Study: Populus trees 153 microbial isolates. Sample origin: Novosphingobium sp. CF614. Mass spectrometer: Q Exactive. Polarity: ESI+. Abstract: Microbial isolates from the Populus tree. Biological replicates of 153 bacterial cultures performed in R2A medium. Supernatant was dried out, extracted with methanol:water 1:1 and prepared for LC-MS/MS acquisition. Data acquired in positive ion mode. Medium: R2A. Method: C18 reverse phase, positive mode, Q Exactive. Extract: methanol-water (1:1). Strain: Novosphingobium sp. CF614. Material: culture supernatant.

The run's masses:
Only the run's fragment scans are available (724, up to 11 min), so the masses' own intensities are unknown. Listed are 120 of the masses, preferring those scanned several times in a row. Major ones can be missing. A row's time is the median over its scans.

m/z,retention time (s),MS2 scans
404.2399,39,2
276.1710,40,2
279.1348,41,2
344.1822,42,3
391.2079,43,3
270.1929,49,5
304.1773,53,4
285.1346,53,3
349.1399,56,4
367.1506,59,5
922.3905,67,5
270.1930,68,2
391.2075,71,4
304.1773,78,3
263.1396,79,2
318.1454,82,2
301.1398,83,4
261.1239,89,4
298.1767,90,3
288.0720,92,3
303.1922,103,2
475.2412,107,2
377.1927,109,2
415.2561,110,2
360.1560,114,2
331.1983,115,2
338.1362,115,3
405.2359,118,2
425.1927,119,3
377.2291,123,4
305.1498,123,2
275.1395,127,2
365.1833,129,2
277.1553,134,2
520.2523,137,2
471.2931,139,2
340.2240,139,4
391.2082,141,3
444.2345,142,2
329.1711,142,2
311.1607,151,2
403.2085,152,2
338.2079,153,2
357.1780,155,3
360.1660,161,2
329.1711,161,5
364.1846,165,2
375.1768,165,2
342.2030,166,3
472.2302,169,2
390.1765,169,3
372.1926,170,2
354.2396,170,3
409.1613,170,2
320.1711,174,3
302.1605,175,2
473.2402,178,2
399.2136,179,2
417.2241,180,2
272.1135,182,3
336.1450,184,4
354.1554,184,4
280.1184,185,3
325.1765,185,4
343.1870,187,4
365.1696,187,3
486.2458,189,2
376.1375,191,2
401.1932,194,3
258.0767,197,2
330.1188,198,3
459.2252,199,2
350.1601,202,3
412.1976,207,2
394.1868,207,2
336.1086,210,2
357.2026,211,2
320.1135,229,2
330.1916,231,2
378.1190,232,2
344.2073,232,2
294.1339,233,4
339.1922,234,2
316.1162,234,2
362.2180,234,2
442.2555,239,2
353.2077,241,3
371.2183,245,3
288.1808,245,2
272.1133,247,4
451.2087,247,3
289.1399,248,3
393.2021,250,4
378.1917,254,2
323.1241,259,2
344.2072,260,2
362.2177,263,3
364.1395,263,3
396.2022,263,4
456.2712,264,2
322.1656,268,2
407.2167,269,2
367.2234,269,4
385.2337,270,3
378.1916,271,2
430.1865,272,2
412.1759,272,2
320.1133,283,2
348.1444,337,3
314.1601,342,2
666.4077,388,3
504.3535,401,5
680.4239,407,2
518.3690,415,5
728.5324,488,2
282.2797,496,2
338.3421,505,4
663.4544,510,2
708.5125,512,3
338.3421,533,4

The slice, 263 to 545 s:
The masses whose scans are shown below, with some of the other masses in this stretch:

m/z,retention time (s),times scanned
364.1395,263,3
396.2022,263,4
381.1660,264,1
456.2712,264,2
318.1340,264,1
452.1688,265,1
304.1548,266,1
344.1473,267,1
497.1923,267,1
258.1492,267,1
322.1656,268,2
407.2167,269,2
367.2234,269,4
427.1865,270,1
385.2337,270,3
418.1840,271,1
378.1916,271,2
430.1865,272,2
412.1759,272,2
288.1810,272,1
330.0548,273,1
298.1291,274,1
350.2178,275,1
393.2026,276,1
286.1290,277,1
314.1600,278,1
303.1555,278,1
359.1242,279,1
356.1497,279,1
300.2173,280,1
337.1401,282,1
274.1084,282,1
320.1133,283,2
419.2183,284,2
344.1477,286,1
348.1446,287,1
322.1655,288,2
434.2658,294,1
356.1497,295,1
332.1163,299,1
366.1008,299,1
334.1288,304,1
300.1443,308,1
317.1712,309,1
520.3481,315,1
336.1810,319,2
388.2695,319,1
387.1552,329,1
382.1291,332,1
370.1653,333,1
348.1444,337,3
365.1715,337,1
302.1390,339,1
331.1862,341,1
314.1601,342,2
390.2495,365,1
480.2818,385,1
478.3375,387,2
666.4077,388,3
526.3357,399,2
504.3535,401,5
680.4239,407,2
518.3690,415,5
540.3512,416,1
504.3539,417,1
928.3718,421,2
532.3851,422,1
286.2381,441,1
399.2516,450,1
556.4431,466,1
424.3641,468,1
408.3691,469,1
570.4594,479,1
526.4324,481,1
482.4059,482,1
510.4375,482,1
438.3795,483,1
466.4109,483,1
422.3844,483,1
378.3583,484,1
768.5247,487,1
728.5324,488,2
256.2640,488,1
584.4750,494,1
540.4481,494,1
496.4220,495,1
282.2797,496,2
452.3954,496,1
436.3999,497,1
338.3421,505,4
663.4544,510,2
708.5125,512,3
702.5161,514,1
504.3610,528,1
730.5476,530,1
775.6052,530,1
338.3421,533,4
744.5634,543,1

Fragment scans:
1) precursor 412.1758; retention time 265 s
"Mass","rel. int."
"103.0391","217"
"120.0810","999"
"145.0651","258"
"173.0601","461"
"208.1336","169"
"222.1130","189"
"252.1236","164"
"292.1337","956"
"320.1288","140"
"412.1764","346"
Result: Composition C23H26NO6+; not identified further. (p = 0.91).
Peaks:
- 103.0391 C4H7O3+
- 120.0810 C8H10N+
- 145.0651 C10H9O+
- 173.0601 C11H9O2+
- 208.1336 C12H18NO2+
- 222.1130 C12H16NO3+
- 252.1236 C13H18NO4+
- 292.1337 C19H18NO2+
- 320.1288 C20H18NO3+ loss of C3H8O3
- 412.1764 C23H26NO6+ precursor

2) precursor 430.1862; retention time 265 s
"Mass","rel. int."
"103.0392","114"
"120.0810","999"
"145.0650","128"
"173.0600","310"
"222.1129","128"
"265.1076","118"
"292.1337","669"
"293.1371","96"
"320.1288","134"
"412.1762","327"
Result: C23H28NO7+; most likely C23H27NO7 as [M+H]+. No structure assigned. (p = 1.00).
Peaks:
- 103.0392 C4H7O3+
- 120.0810 C8H10N+
- 145.0650 C10H9O+
- 173.0600 C11H9O2+
- 222.1129 C12H16NO3+
- 265.1076 C14H17O5+
- 292.1337 C19H18NO2+
- 320.1288 C20H18NO3+
- 412.1762 C23H26NO6+ loss of H2O

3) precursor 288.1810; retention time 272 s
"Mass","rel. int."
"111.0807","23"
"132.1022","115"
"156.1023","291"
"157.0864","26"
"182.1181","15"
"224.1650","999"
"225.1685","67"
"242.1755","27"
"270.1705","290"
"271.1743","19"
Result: C14H26NO5+; most likely C14H25NO5 as [M+H]+. No structure assigned. (p = 0.99).
Peaks:
- 132.1022 C6H14NO2+
- 156.1023 C8H14NO2+
- 224.1650 C13H22NO2+ loss of CH2O2 + H2O
- 270.1705 C14H24NO4+ loss of H2O

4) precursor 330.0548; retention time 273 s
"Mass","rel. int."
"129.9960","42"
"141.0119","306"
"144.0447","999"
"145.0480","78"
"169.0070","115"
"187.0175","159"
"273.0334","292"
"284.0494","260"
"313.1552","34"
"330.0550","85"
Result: [M+H]+ of C15H11N3O4S, probably Indolokine A3, O=C(O)CNC(=O)c1csc(C(=O)c2c[nH]c3ccccc23)n1. (p = 0.78).
Peaks:
- 129.9960 C4H4NO2S+
- 141.0119 C5H5N2OS+
- 144.0447 C9H6NO+ (piece *C(=O)c1c[nH]c2ccccc12)
- 169.0070 C6H5N2O2S+
- 273.0334 C13H9N2O3S+ loss of C2H3NO
- 284.0494 C14H10N3O2S+ loss of CH2O2
- 330.0550 C15H12N3O4S+ precursor
Candidates for C15H11N3O4S [M+H]+, with the chance of each:
- Indolokine A3, O=C(O)CNC(=O)c1csc(C(=O)c2c[nH]c3ccccc23)n1 78%
- other 22%

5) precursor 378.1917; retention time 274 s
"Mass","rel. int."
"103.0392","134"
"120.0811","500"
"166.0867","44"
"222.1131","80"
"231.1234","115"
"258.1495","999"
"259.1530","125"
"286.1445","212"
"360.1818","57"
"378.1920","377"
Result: Composition C20H28NO6+; not identified further. (p = 0.99). Likely class: Carboxylic acids and derivatives.
Peaks:
- 103.0392 C4H7O3+
- 120.0811 C8H10N+
- 166.0867 C9H12NO2+
- 222.1131 C12H16NO3+
- 231.1234 C11H19O5+
- 258.1495 C16H20NO2+
- 286.1445 C17H20NO3+ loss of C3H8O3
- 360.1818 C20H26NO5+ loss of H2O
- 378.1920 C20H28NO6+ precursor

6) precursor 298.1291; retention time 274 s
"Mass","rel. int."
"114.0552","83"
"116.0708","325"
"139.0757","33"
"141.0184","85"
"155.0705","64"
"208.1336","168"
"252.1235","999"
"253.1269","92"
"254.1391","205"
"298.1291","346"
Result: C14H20NO6+; most likely C14H19NO6 as [M+H]+. No structure assigned. (p = 0.93).
Peaks:
- 114.0552 C5H8NO2+
- 116.0708 C5H10NO2+
- 141.0184 C6H5O4+
- 155.0705 C8H11O3+
- 208.1336 C12H18NO2+ loss of C2H2O4
- 252.1235 C13H18NO4+ loss of CH2O2
- 254.1391 C13H20NO4+ loss of CO2
- 298.1291 C14H20NO6+ precursor

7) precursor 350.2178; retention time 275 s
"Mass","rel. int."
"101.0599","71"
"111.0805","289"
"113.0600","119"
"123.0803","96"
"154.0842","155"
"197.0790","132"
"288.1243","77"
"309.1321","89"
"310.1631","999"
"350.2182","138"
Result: Small ions: 123.0803 C8H11O+, 113.0600 C6H9O2+, 111.0805 C7H11O+, 101.0599 C5H9O2+.

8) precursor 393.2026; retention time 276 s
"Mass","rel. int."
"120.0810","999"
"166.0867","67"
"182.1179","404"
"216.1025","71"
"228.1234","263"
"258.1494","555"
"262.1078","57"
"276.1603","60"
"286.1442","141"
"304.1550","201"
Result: Ion formula probably C20H29N2O6+. (p = 0.56).
Peaks:
- 120.0810 C8H10N+
- 166.0867 C9H12NO2+
- 182.1179 C10H16NO2+
- 216.1025 C13H14NO2+
- 228.1234 C11H18NO4+
- 258.1494 C16H20NO2+
- 262.1078 C14H16NO4+
- 276.1603 C16H22NO3+
- 286.1442 C17H20NO3+
- 304.1550 C17H22NO4+ loss of C3H7NO2

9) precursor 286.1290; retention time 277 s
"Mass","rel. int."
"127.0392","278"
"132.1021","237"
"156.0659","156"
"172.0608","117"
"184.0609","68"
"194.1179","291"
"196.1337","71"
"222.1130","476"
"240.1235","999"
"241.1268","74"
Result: Composition C13H20NO6+; not identified further. (p = 1.00).
Peaks:
- 127.0392 C6H7O3+
- 132.1021 C6H14NO2+
- 156.0659 C7H10NO3+
- 172.0608 C7H10NO4+
- 184.0609 C8H10NO4+
- 194.1179 C11H16NO2+ loss of C2H4O4
- 196.1337 C11H18NO2+ loss of C2H2O4
- 222.1130 C12H16NO3+ loss of CH2O2 + H2O
- 240.1235 C12H18NO4+ loss of CH2O2

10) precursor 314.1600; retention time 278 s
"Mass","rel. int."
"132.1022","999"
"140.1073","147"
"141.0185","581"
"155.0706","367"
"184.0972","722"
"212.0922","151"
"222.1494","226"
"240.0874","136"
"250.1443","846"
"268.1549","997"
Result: C15H24NO6+; most likely C15H23NO6 as [M+H]+. No structure assigned. (p = 0.98).
Peaks:
- 132.1022 C6H14NO2+
- 140.1073 C8H14NO+
- 141.0185 C6H5O4+
- 155.0706 C8H11O3+
- 184.0972 C9H14NO3+
- 212.0922 C10H14NO4+
- 222.1494 C13H20NO2+ loss of C2H4O4
- 240.0874 C11H14NO5+ loss of C4H10O
- 250.1443 C14H20NO3+ loss of CH2O2 + H2O
- 268.1549 C14H22NO4+ loss of CH2O2

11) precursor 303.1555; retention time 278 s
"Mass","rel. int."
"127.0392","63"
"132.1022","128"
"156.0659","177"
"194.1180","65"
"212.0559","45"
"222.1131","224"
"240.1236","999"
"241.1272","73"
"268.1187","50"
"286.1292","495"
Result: C13H23N2O6+; most likely C13H19NO6 as [M+NH4]+. No structure assigned. (p = 0.99).
Peaks:
- 127.0392 C6H7O3+
- 132.1022 C6H14NO2+
- 156.0659 C7H10NO3+
- 194.1180 C11H16NO2+
- 222.1131 C12H16NO3+
- 240.1236 C12H18NO4+ loss of CH5NO2
- 268.1187 C13H18NO5+ loss of H2O + NH3
- 286.1292 C13H20NO6+ loss of NH3

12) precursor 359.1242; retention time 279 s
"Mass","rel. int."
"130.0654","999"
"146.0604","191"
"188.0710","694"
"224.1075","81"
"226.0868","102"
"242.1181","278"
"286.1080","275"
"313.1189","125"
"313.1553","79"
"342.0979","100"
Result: C18H19N2O6+; most likely C18H18N2O6 as [M+H]+. No structure assigned. (p = 0.99).
Peaks:
- 130.0654 C9H8N+
- 146.0604 C9H8NO+
- 188.0710 C11H10NO2+
- 224.1075 C15H14NO+
- 226.0868 C14H12NO2+
- 242.1181 C15H16NO2+
- 286.1080 C16H16NO4+ loss of C2H3NO2
- 313.1189 C17H17N2O4+ loss of CH2O2
- 342.0979 C18H16NO6+ loss of NH3
Candidates for C18H18N2O6 [M+H]+, with the chance of each:
- CC1(C)OC(=O)C(=CNC(Cc2c[nH]c3ccccc23)C(=O)O)C(=O)O1 15%
- other 85%

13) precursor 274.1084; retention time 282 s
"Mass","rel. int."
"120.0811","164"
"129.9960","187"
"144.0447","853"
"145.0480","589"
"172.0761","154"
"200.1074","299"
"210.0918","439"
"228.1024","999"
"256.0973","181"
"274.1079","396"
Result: C15H16NO4+; most likely C15H15NO4 as [M+H]+. No structure assigned. (p = 0.86).
Peaks:
- 120.0811 C8H10N+
- 144.0447 C9H6NO+
- 172.0761 C11H10NO+
- 200.1074 C13H14NO+ loss of C2H2O3
- 210.0918 C14H12NO+ loss of CH2O2 + H2O
- 228.1024 C14H14NO2+ loss of CH2O2
- 256.0973 C15H14NO3+ loss of H2O
- 274.1079 C15H16NO4+ precursor

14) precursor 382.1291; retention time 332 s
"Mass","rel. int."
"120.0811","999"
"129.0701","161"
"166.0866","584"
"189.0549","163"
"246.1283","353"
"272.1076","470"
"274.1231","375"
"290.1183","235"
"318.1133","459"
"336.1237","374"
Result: Composition C21H20NO6+; not identified further. (p = 0.98). Likely class: Carboxylic acids and derivatives.
Peaks:
- 120.0811 C8H10N+
- 129.0701 C10H9+
- 166.0866 C9H12NO2+
- 189.0549 C11H9O3+
- 246.1283 C18H16N+
- 272.1076 C19H14NO+
- 274.1231 C19H16NO+
- 290.1183 C19H16NO2+ loss of C2H4O4
- 318.1133 C20H16NO3+ loss of CH2O2 + H2O
- 336.1237 C20H18NO4+ loss of CH2O2

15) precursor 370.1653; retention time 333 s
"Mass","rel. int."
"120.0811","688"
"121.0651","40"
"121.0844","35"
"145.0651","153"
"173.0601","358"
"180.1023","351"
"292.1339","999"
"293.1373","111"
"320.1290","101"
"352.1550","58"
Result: Composition C21H24NO5+; not identified further. (p = 1.00).
Peaks:
- 120.0811 C8H10N+
- 145.0651 C10H9O+
- 173.0601 C11H9O2+
- 180.1023 C10H14NO2+
- 292.1339 C19H18NO2+ loss of C2H6O3
- 320.1290 C20H18NO3+
- 352.1550 C21H22NO4+ loss of H2O

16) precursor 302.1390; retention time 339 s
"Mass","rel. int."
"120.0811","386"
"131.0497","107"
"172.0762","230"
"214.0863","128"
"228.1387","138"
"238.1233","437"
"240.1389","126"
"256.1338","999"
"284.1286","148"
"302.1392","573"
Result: Composition C17H20NO4+; not identified further. (p = 1.00).
Peaks:
- 120.0811 C8H10N+
- 131.0497 C9H7O+
- 172.0762 C11H10NO+
- 214.0863 C13H12NO2+ loss of C4H8O2
- 228.1387 C15H18NO+ loss of C2H2O3
- 238.1233 C16H16NO+ loss of CH2O2 + H2O
- 240.1389 C16H18NO+ loss of CH2O3
- 256.1338 C16H18NO2+ loss of CH2O2
- 284.1286 C17H18NO3+ loss of H2O
- 302.1392 C17H20NO4+ precursor

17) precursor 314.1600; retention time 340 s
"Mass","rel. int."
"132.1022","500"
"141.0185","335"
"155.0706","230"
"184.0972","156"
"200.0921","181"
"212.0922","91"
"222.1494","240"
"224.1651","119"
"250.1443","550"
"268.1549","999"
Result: Composition C15H24NO6+; not identified further. (p = 1.00). Likely class: Carboxylic acids and derivatives.
Peaks:
- 132.1022 C6H14NO2+
- 141.0185 C6H5O4+
- 155.0706 C8H11O3+
- 184.0972 C9H14NO3+
- 200.0921 C9H14NO4+
- 212.0922 C10H14NO4+
- 222.1494 C13H20NO2+ loss of C2H4O4
- 224.1651 C13H22NO2+ loss of C2H2O4
- 250.1443 C14H20NO3+ loss of CH2O2 + H2O
- 268.1549 C14H22NO4+ loss of CH2O2

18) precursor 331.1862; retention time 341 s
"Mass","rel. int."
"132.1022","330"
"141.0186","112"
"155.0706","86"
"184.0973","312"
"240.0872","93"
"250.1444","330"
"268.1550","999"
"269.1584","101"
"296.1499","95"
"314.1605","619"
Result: Composition C15H27N2O6+; not identified further. (p = 1.00).
Peaks:
- 132.1022 C6H14NO2+
- 141.0186 C6H5O4+
- 155.0706 C8H11O3+
- 184.0973 C9H14NO3+
- 250.1444 C14H20NO3+
- 268.1550 C14H22NO4+ loss of CH5NO2
- 296.1499 C15H22NO5+ loss of H2O + NH3
- 314.1605 C15H24NO6+ loss of NH3

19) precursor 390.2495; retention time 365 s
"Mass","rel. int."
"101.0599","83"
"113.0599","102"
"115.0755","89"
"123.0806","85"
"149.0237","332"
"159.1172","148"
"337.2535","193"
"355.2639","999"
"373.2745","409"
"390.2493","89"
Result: Ion formula probably C19H36NO7+. This scan alone may not settle the call. Much of the strong signal is not assigned to this ion.

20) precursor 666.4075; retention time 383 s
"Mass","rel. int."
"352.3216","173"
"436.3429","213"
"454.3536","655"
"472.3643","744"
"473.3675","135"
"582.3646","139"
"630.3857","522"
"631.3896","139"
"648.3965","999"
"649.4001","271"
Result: Precursor loses H2O to 648.3965, 2 H2O to 630.3857.

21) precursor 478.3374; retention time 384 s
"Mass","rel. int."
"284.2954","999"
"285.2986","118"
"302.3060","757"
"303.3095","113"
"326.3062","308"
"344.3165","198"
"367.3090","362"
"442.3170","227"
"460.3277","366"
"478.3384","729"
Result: Composition C24H48NO8+; not identified further. (p = 0.96).
Peaks:
- 284.2954 C18H38NO+
- 302.3060 C18H40NO2+
- 326.3062 C20H40NO2+
- 344.3165 C20H42NO3+
- 442.3170 C24H44NO6+ loss of 2 H2O
- 460.3277 C24H46NO7+ loss of H2O
- 478.3384 C24H48NO8+ precursor

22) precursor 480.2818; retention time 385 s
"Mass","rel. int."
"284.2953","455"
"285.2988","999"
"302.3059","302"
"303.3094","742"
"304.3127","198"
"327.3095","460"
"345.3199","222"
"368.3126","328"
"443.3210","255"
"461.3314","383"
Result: No confident match or formula.

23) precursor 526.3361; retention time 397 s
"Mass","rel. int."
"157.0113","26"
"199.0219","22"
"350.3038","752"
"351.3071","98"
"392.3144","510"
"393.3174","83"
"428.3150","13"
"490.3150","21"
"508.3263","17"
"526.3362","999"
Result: C26H49NNaO8+; most likely C26H49NO8 as [M+Na]+. No structure assigned. (p = 0.99).
Peaks:
- 350.3038 C20H41NNaO2+
- 392.3144 C22H43NNaO3+
- 526.3362 C26H49NNaO8+ precursor

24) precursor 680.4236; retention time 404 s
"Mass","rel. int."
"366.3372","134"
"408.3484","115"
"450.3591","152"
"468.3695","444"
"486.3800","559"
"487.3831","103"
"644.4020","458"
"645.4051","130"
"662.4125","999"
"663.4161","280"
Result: Ion formula probably C33H62NO13+. (p = 0.72).
Peaks:
- 366.3372 C23H44NO2+
- 408.3484 C25H46NO3+
- 450.3591 C27H48NO4+
- 468.3695 C27H50NO5+
- 486.3800 C27H52NO6+
- 644.4020 C33H58NO11+ loss of 2 H2O
- 662.4125 C33H60NO12+ loss of H2O

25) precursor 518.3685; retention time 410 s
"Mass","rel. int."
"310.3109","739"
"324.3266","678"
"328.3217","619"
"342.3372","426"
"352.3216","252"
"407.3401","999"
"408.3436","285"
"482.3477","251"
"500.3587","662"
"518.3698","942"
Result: C27H52NO8+; most likely C27H51NO8 as [M+H]+. No structure assigned. (p = 0.82).
Peaks:
- 310.3109 C20H40NO+
- 324.3266 C21H42NO+
- 328.3217 C20H42NO2+
- 342.3372 C21H44NO2+
- 352.3216 C22H42NO2+
- 407.3401 C25H45NO3+•
- 482.3477 C27H48NO6+ loss of 2 H2O
- 500.3587 C27H50NO7+ loss of H2O
- 518.3698 C27H52NO8+ precursor

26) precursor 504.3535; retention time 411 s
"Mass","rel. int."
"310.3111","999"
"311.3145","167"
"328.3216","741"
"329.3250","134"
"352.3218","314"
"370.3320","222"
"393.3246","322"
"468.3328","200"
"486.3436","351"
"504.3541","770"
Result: This mass peaks at the same time as that of scan 23, and together they fit one molecule, C26H49NO8, as [M+Na]+ there and [M+H]+ here. The ion is then C26H50NO8+.
Peaks:
- 310.3111 C20H40NO+
- 328.3216 C20H42NO2+
- 352.3218 C22H42NO2+
- 370.3320 C22H44NO3+
- 393.3246 C24H43NO3+•
- 468.3328 C26H46NO6+ loss of 2 H2O
- 486.3436 C26H48NO7+ loss of H2O
- 504.3541 C26H50NO8+ precursor

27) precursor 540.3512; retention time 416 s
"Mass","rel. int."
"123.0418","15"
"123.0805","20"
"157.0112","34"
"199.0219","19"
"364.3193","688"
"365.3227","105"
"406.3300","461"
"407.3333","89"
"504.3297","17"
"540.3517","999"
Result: Comes out with scan 25, and the two masses fit one molecule, C27H51NO8, as [M+H]+ there and [M+Na]+ here. That would make the ion C27H51NNaO8+.
Peaks:
- 157.0112 C4H6NaO5+
- 364.3193 C21H43NNaO2+
- 406.3300 C23H45NNaO3+
- 540.3517 C27H51NNaO8+ precursor

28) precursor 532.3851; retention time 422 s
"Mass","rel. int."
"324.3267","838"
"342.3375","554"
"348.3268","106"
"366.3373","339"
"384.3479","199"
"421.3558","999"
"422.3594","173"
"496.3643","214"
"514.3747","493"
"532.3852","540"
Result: C28H54NO8+; most likely C28H53NO8 as [M+H]+. No structure assigned. (p = 0.82).
Peaks:
- 324.3267 C21H42NO+
- 342.3375 C21H44NO2+
- 348.3268 C23H42NO+
- 366.3373 C23H44NO2+
- 384.3479 C23H46NO3+
- 421.3558 C26H47NO3+•
- 496.3643 C28H50NO6+ loss of 2 H2O
- 514.3747 C28H52NO7+ loss of H2O
- 532.3852 C28H54NO8+ precursor

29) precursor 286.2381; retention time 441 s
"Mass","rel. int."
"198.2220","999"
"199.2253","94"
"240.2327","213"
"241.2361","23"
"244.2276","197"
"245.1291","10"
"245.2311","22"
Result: Tentatively 2-acetamidotetradecanoic acid, CCCCCCCCCCCCC(NC(C)=O)C(=O)O or a related isomer (C16H31NO3, [M+H]+). (p = 0.55).
Peaks:
- 198.2220 C13H28N+ loss of C3H4O3
- 240.2327 C15H30NO+ loss of CH2O2
- 244.2276 C14H30NO2+ loss of C2H2O

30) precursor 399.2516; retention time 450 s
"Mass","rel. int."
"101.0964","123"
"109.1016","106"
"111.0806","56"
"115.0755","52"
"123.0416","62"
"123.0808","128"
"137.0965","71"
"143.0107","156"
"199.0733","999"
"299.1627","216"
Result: [M+H]+ of C18H39O7P, probably Tri(butoxyethyl)phosphate, CCCCOCCOP(=O)(OCCOCCCC)OCCOCCCC. (p = 0.90). Likely class: Organic phosphoric acids and derivatives.
Peaks:
- 101.0964 C6H13O+ (piece *CCOCCCC)
- 109.1016 C8H13+
- 111.0806 C7H11O+
- 115.0755 C6H11O2+
- 123.0808 C8H11O+
- 137.0965 C9H13O+
- 143.0107 C2H8O5P+
- 199.0733 C6H16O5P+
- 299.1627 C12H28O6P+ (piece *OP(=O)(OCCOCCCC)OCCOCCCC)
Candidates for C18H39O7P [M+H]+, with the chance of each:
- Tri(butoxyethyl)phosphate, CCCCOCCOP(=O)(OCCOCCCC)OCCOCCCC 90%
- other 10%

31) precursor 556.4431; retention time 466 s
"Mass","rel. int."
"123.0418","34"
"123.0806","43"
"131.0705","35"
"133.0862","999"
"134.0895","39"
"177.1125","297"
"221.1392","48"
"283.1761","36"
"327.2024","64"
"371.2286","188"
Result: Tentatively Octaethylene glycol monododecyl ether, CCCCCCCCCCCCOCCOCCOCCOCCOCCOCCOCCOCCO or a related isomer (C28H58O9, [M+NH4]+). (p = 0.67).
Peaks:
- 123.0806 C8H11O+
- 133.0862 C6H13O3+
- 177.1125 C8H17O4+
- 221.1392 C10H21O5+
- 327.2024 C14H31O8+
- 371.2286 C16H35O9+

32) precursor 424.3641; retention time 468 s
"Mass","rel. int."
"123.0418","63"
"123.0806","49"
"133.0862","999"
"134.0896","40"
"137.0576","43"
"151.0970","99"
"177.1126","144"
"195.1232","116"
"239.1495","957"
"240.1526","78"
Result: Likely Laureth-5, CCCCCCCCCCCCOCCOCCOCCOCCOCCO or a close isomer (C22H46O6, [M+NH4]+). (p = 0.79). Likely class: Organooxygen compounds.
Peaks:
- 123.0806 C8H11O+
- 151.0970 C6H15O4+
- 195.1232 C8H19O5+
- 239.1495 C10H23O6+
Candidates for C22H46O6 [M+NH4]+, with the chance of each:
- Laureth-5, CCCCCCCCCCCCOCCOCCOCCOCCOCCO 44%
- CCCCCCCCCCC(C)OCCOCCOCCOCCOCCO 17%
- CCCCCCCCCC(CC)OCCOCCOCCOCCOCCO 4%
- CCCCCCCC(CCCC)OCCOCCOCCOCCOCCO 3%
- other 32%

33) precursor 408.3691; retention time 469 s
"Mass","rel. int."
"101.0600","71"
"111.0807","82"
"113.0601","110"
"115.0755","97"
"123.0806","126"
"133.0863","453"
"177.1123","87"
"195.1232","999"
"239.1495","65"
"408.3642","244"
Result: Tentatively 2-[2-[2-(2-tetradecoxyethoxy)ethoxy]ethoxy]ethanol, CCCCCCCCCCCCCCOCCOCCOCCOCCO or a related isomer (C22H46O5, [M+NH4]+). (p = 0.68).
Peaks:
- 101.0600 C5H9O2+
- 111.0807 C7H11O+
- 113.0601 C6H9O2+
- 115.0755 C6H11O2+
- 123.0806 C8H11O+
- 195.1232 C8H19O5+
- 408.3642 C22H50NO5+ precursor

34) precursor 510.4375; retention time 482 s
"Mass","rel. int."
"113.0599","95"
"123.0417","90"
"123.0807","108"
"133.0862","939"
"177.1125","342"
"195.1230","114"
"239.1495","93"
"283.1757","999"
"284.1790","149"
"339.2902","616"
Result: C27H60NO7+; most likely C27H56O7 as [M+NH4]+. No structure assigned. (p = 0.88).
Peaks:
- 113.0599 C6H9O2+
- 123.0807 C8H11O+
- 195.1230 C8H19O5+
- 239.1495 C10H23O6+
- 283.1757 C12H27O7+
Candidates for C27H56O7 [M+NH4]+, with the chance of each:
- CCCCCCCCCCCCCCCOCCOCCOCCOCCOCCOCCO 33%
- CCCCCCCCCCCCCC(C)OCCOCCOCCOCCOCCOCCO (in silico) 6%
- other 61%

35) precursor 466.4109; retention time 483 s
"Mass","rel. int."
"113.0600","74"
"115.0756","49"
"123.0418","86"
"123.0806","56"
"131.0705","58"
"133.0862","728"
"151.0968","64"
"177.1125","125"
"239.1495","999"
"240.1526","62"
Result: Ion formula probably C25H56NO6+. (p = 0.57).
Peaks:
- 113.0600 C6H9O2+
- 115.0756 C6H11O2+
- 123.0806 C8H11O+
- 131.0705 C6H11O3+
- 151.0968 C6H15O4+
- 239.1495 C10H23O6+
Candidates for C25H52O6 [M+NH4]+, with the chance of each:
- CCCCCCCCCCCCCCCOCCOCCOCCOCCOCCO 22%
- CCCCCCCCCCCCCC(C)OCCOCCOCCOCCOCCO (in silico) 3%
- other 75%

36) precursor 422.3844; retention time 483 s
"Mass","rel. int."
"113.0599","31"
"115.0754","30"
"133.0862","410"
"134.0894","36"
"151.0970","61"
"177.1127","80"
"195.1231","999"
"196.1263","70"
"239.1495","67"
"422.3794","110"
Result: C23H52NO5+; most likely C23H48O5 as [M+NH4]+. No structure assigned. (p = 0.84).
Peaks:
- 151.0970 C6H15O4+
- 195.1231 C8H19O5+
- 422.3794 C23H52NO5+ precursor
Candidates for C23H48O5 [M+NH4]+, with the chance of each:
- 2-[2-[2-(2-pentadecoxyethoxy)ethoxy]ethoxy]ethanol, CCCCCCCCCCCCCCCOCCOCCOCCOCCO 48%
- other 52%

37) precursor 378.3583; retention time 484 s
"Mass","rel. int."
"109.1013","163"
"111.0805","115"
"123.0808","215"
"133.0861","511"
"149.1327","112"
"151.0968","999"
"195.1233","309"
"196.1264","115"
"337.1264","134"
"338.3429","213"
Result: Tentatively 2-[2-(2-pentadecoxyethoxy)ethoxy]ethanol, CCCCCCCCCCCCCCCOCCOCCOCCO or a related isomer (C21H44O4, [M+NH4]+). (p = 0.53).
Peaks:
- 109.1013 C8H13+
- 111.0805 C7H11O+
- 123.0808 C8H11O+
- 149.1327 C11H17+
- 151.0968 C6H15O4+

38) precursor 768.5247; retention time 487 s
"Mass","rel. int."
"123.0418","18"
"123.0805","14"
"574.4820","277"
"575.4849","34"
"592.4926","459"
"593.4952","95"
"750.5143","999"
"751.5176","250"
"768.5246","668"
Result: Precursor loses H2O to 750.5143, C6H8O6 to 592.4926.

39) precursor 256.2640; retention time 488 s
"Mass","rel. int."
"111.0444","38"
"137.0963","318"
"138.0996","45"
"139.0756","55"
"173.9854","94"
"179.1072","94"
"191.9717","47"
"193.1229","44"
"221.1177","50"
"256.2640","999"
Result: Composition C16H34NO+; not identified further. Possibly formed in the source.

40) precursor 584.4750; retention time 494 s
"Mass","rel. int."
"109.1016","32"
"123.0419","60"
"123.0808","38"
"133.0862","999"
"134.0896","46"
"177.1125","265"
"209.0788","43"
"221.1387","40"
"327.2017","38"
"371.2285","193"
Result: Ion formula probably C30H66NO9+. (p = 0.66). Likely class: Organooxygen compounds.
Peaks:
- 133.0862 C6H13O3+
- 177.1125 C8H17O4+
- 221.1387 C10H21O5+
- 371.2285 C16H35O9+
Candidates for C30H62O9 [M+NH4]+, with the chance of each:
- CCCCCCCCCCCCCCOCCOCCOCCOCCOCCOCCOCCOCCO 47%
- other 53%

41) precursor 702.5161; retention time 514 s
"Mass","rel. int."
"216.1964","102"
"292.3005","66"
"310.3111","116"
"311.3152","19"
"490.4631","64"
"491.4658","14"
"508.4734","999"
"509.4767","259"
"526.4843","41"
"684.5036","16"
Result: Tentative formulas, best first: C39H76NO5S2+ 0.11.

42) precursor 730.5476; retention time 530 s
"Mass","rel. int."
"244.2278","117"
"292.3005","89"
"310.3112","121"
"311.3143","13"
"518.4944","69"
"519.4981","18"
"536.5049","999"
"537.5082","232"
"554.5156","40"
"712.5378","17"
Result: C40H76NO10+; most likely C40H75NO10 as [M+H]+. No structure assigned. (p = 0.94).
Peaks:
- 244.2278 C14H30NO2+
- 292.3005 C20H38N+
- 310.3112 C20H40NO+
- 518.4944 C34H64NO2+
- 536.5049 C34H66NO3+
- 554.5156 C34H68NO4+
Candidates for C40H75NO10 [M+H]+, with the chance of each:
- CCCCCCC=CCCCCCCCCCC(O)C(COC1OC(C(=O)O)C(O)C(O)C1O)NC(=O)C(O)CCCCCCCCCCCC 45%
- other 55%

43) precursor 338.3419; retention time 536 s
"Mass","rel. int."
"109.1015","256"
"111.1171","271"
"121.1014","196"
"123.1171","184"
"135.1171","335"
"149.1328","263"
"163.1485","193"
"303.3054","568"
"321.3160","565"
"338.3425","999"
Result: C22H44NO+; most likely C22H43NO as [M+H]+. No structure assigned. (p = 0.95).
Peaks:
- 109.1015 C8H13+
- 111.1171 C8H15+
- 121.1014 C9H13+
- 123.1171 C9H15+
- 135.1171 C10H15+
- 149.1328 C11H17+
- 163.1485 C12H19+
- 303.3054 C22H39+ loss of H2O + NH3
- 321.3160 C22H41O+ loss of NH3
- 338.3425 C22H44NO+ precursor

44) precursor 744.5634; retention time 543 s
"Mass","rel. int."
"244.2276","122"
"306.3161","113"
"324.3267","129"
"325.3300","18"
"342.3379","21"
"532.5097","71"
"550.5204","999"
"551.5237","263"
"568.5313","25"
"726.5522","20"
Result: C41H78NO10+; most likely C41H77NO10 as [M+H]+. No structure assigned. (p = 0.90).
Peaks:
- 244.2276 C14H30NO2+
- 306.3161 C21H40N+
- 324.3267 C21H42NO+
- 532.5097 C35H66NO2+
- 550.5204 C35H68NO3+
Candidates for C41H77NO10 [M+H]+, with the chance of each:
- CCCCCCCCCCCCC(O)C(=O)NC(COC1OC(C(=O)O)C(O)C(O)C1O)C(O)CCCCCCCCCC1CC1CCCCCC 50%
- other 50%

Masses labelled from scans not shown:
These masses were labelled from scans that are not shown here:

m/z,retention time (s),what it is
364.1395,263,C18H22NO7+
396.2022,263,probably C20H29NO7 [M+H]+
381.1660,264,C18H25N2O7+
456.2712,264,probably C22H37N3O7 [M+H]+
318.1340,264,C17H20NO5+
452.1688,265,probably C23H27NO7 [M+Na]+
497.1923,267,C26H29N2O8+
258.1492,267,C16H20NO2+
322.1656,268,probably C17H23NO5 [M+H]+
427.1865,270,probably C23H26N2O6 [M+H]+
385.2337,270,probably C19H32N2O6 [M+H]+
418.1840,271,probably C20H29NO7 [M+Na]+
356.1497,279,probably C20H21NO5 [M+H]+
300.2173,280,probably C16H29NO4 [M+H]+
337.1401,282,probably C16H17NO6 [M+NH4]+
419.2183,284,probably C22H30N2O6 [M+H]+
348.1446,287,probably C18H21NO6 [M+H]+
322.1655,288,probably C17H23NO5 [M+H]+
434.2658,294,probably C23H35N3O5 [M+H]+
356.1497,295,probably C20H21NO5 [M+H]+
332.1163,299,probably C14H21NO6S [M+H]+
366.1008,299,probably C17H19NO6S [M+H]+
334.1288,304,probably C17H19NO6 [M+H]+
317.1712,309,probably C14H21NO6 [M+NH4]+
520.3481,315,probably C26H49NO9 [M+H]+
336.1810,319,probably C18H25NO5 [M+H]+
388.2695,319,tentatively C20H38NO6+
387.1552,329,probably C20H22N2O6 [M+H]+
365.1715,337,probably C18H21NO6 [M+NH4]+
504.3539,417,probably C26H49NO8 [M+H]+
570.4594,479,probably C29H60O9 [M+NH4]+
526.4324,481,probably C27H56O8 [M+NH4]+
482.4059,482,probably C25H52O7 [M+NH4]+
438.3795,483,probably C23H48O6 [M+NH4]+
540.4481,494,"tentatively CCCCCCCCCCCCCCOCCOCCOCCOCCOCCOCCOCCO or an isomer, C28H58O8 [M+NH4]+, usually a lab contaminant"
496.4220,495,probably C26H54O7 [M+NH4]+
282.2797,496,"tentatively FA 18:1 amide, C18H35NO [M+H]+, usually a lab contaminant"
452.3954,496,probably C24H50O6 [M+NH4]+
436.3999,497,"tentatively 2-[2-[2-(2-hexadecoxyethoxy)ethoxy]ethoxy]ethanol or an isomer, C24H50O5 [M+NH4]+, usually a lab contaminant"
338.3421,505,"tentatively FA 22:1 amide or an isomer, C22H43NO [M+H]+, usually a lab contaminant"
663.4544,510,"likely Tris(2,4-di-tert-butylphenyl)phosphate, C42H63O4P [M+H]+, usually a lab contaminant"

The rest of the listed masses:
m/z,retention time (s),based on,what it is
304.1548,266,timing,probably [M+H-H2O]+ of the molecule that gives 322.1656 (C17H23NO5)
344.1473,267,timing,probably [M+Na]+ of the molecule that gives 322.1656 (C17H23NO5)
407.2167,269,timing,probably [M+Na]+ of the molecule that gives 385.2337 (C19H32N2O6)
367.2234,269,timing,probably [M+H-H2O]+ of the molecule that gives 385.2337 (C19H32N2O6)
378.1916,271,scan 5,C20H28NO6+
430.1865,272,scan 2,probably C23H27NO7 [M+H]+
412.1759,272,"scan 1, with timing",probably [M+H-H2O]+ of the molecule that gives 430.1865 (C23H27NO7)
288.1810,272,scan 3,probably C14H25NO5 [M+H]+
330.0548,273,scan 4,"likely Indolokine A3, C15H11N3O4S [M+H]+"
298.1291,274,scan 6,probably C14H19NO6 [M+H]+
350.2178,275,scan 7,unassigned
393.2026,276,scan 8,tentatively C20H29N2O6+
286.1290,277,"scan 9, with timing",probably [M+H]+ of the molecule that gives 303.1555 (C13H19NO6)
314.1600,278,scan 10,probably C15H23NO6 [M+H]+
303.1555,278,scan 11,probably C13H19NO6 [M+NH4]+
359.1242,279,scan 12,probably C18H18N2O6 [M+H]+
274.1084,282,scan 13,probably C15H15NO4 [M+H]+
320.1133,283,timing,probably [M+H]+ of the molecule that gives 337.1401 (C16H17NO6)
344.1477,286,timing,probably [M+Na]+ of the molecule that gives 322.1655 (C17H23NO5)
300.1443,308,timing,probably [M+H]+ of the molecule that gives 317.1712 (C14H21NO6)
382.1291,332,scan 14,C21H20NO6+
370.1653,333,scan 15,C21H24NO5+
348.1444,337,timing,probably [M+H]+ of the molecule that gives 365.1715 (C18H21NO6)
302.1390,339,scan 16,C17H20NO4+
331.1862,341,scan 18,C15H27N2O6+
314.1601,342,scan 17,C15H24NO6+
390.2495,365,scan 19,tentatively C19H36NO7+ (the spectrum may be mixed)
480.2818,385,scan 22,unassigned
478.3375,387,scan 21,C24H48NO8+
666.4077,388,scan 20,unassigned
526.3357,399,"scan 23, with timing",probably [M+Na]+ of the molecule that gives 504.3535 (C26H49NO8)
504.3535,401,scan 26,probably C26H49NO8 [M+H]+
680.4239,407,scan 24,tentatively C33H62NO13+
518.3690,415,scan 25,probably C27H51NO8 [M+H]+
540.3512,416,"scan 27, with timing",probably [M+Na]+ of the molecule that gives 518.3690 (C27H51NO8)
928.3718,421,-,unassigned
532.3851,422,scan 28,probably C28H53NO8 [M+H]+
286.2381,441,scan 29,"tentatively 2-acetamidotetradecanoic acid or an isomer, C16H31NO3 [M+H]+"
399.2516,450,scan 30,"likely Tri(butoxyethyl)phosphate, C18H39O7P [M+H]+, usually a lab contaminant"
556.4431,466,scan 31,"tentatively Octaethylene glycol monododecyl ether or an isomer, C28H58O9 [M+NH4]+, usually a lab contaminant"
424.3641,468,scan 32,"likely Laureth-5 or an isomer, C22H46O6 [M+NH4]+, usually a lab contaminant"
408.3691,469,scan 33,"tentatively 2-[2-[2-(2-tetradecoxyethoxy)ethoxy]ethoxy]ethanol or an isomer, C22H46O5 [M+NH4]+, usually a lab contaminant"
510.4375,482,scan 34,probably C27H56O7 [M+NH4]+
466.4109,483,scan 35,tentatively C25H56NO6+
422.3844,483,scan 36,probably C23H48O5 [M+NH4]+
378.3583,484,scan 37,"tentatively 2-[2-(2-pentadecoxyethoxy)ethoxy]ethanol or an isomer, C21H44O4 [M+NH4]+, usually a lab contaminant"
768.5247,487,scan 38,unassigned
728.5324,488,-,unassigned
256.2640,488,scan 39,probably C16H34NO+
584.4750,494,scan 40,tentatively C30H66NO9+
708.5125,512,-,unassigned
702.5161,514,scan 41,unassigned
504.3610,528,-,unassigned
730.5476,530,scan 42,probably C40H75NO10 [M+H]+
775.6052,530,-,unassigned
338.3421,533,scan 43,probably C22H43NO [M+H]+
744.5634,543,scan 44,probably C41H77NO10 [M+H]+

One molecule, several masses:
- At 268 s, 3 masses probably come from one molecule, C17H23NO5: 322.1656 [M+H]+, 344.1473 [M+Na]+ and 304.1548 [M+H-H2O]+.
- At 270 s, 3 masses probably come from one molecule, C19H32N2O6: 385.2337 [M+H]+, 407.2167 [M+Na]+ and 367.2234 [M+H-H2O]+.
- At 272 s, 2 masses probably come from one molecule, C23H27NO7: 430.1865 [M+H]+ and 412.1759 [M+H-H2O]+.
- At 278 s, 2 masses probably come from one molecule, C13H19NO6: 303.1555 [M+NH4]+ and 286.1290 [M+H]+.
- At 282 s, 2 masses probably come from one molecule, C16H17NO6: 337.1401 [M+NH4]+ and 320.1133 [M+H]+.
- At 288 s, 2 masses probably come from one molecule, C17H23NO5: 322.1655 [M+H]+ and 344.1477 [M+Na]+.
- At 309 s, 2 masses probably come from one molecule, C14H21NO6: 317.1712 [M+NH4]+ and 300.1443 [M+H]+.
- At 337 s, 2 masses probably come from one molecule, C18H21NO6: 365.1715 [M+NH4]+ and 348.1444 [M+H]+.
- At 401 s, 2 masses probably come from one molecule, C26H49NO8: 504.3535 [M+H]+ and 526.3357 [M+Na]+.
- At 415 s, 2 masses probably come from one molecule, C27H51NO8: 518.3690 [M+H]+ and 540.3512 [M+Na]+.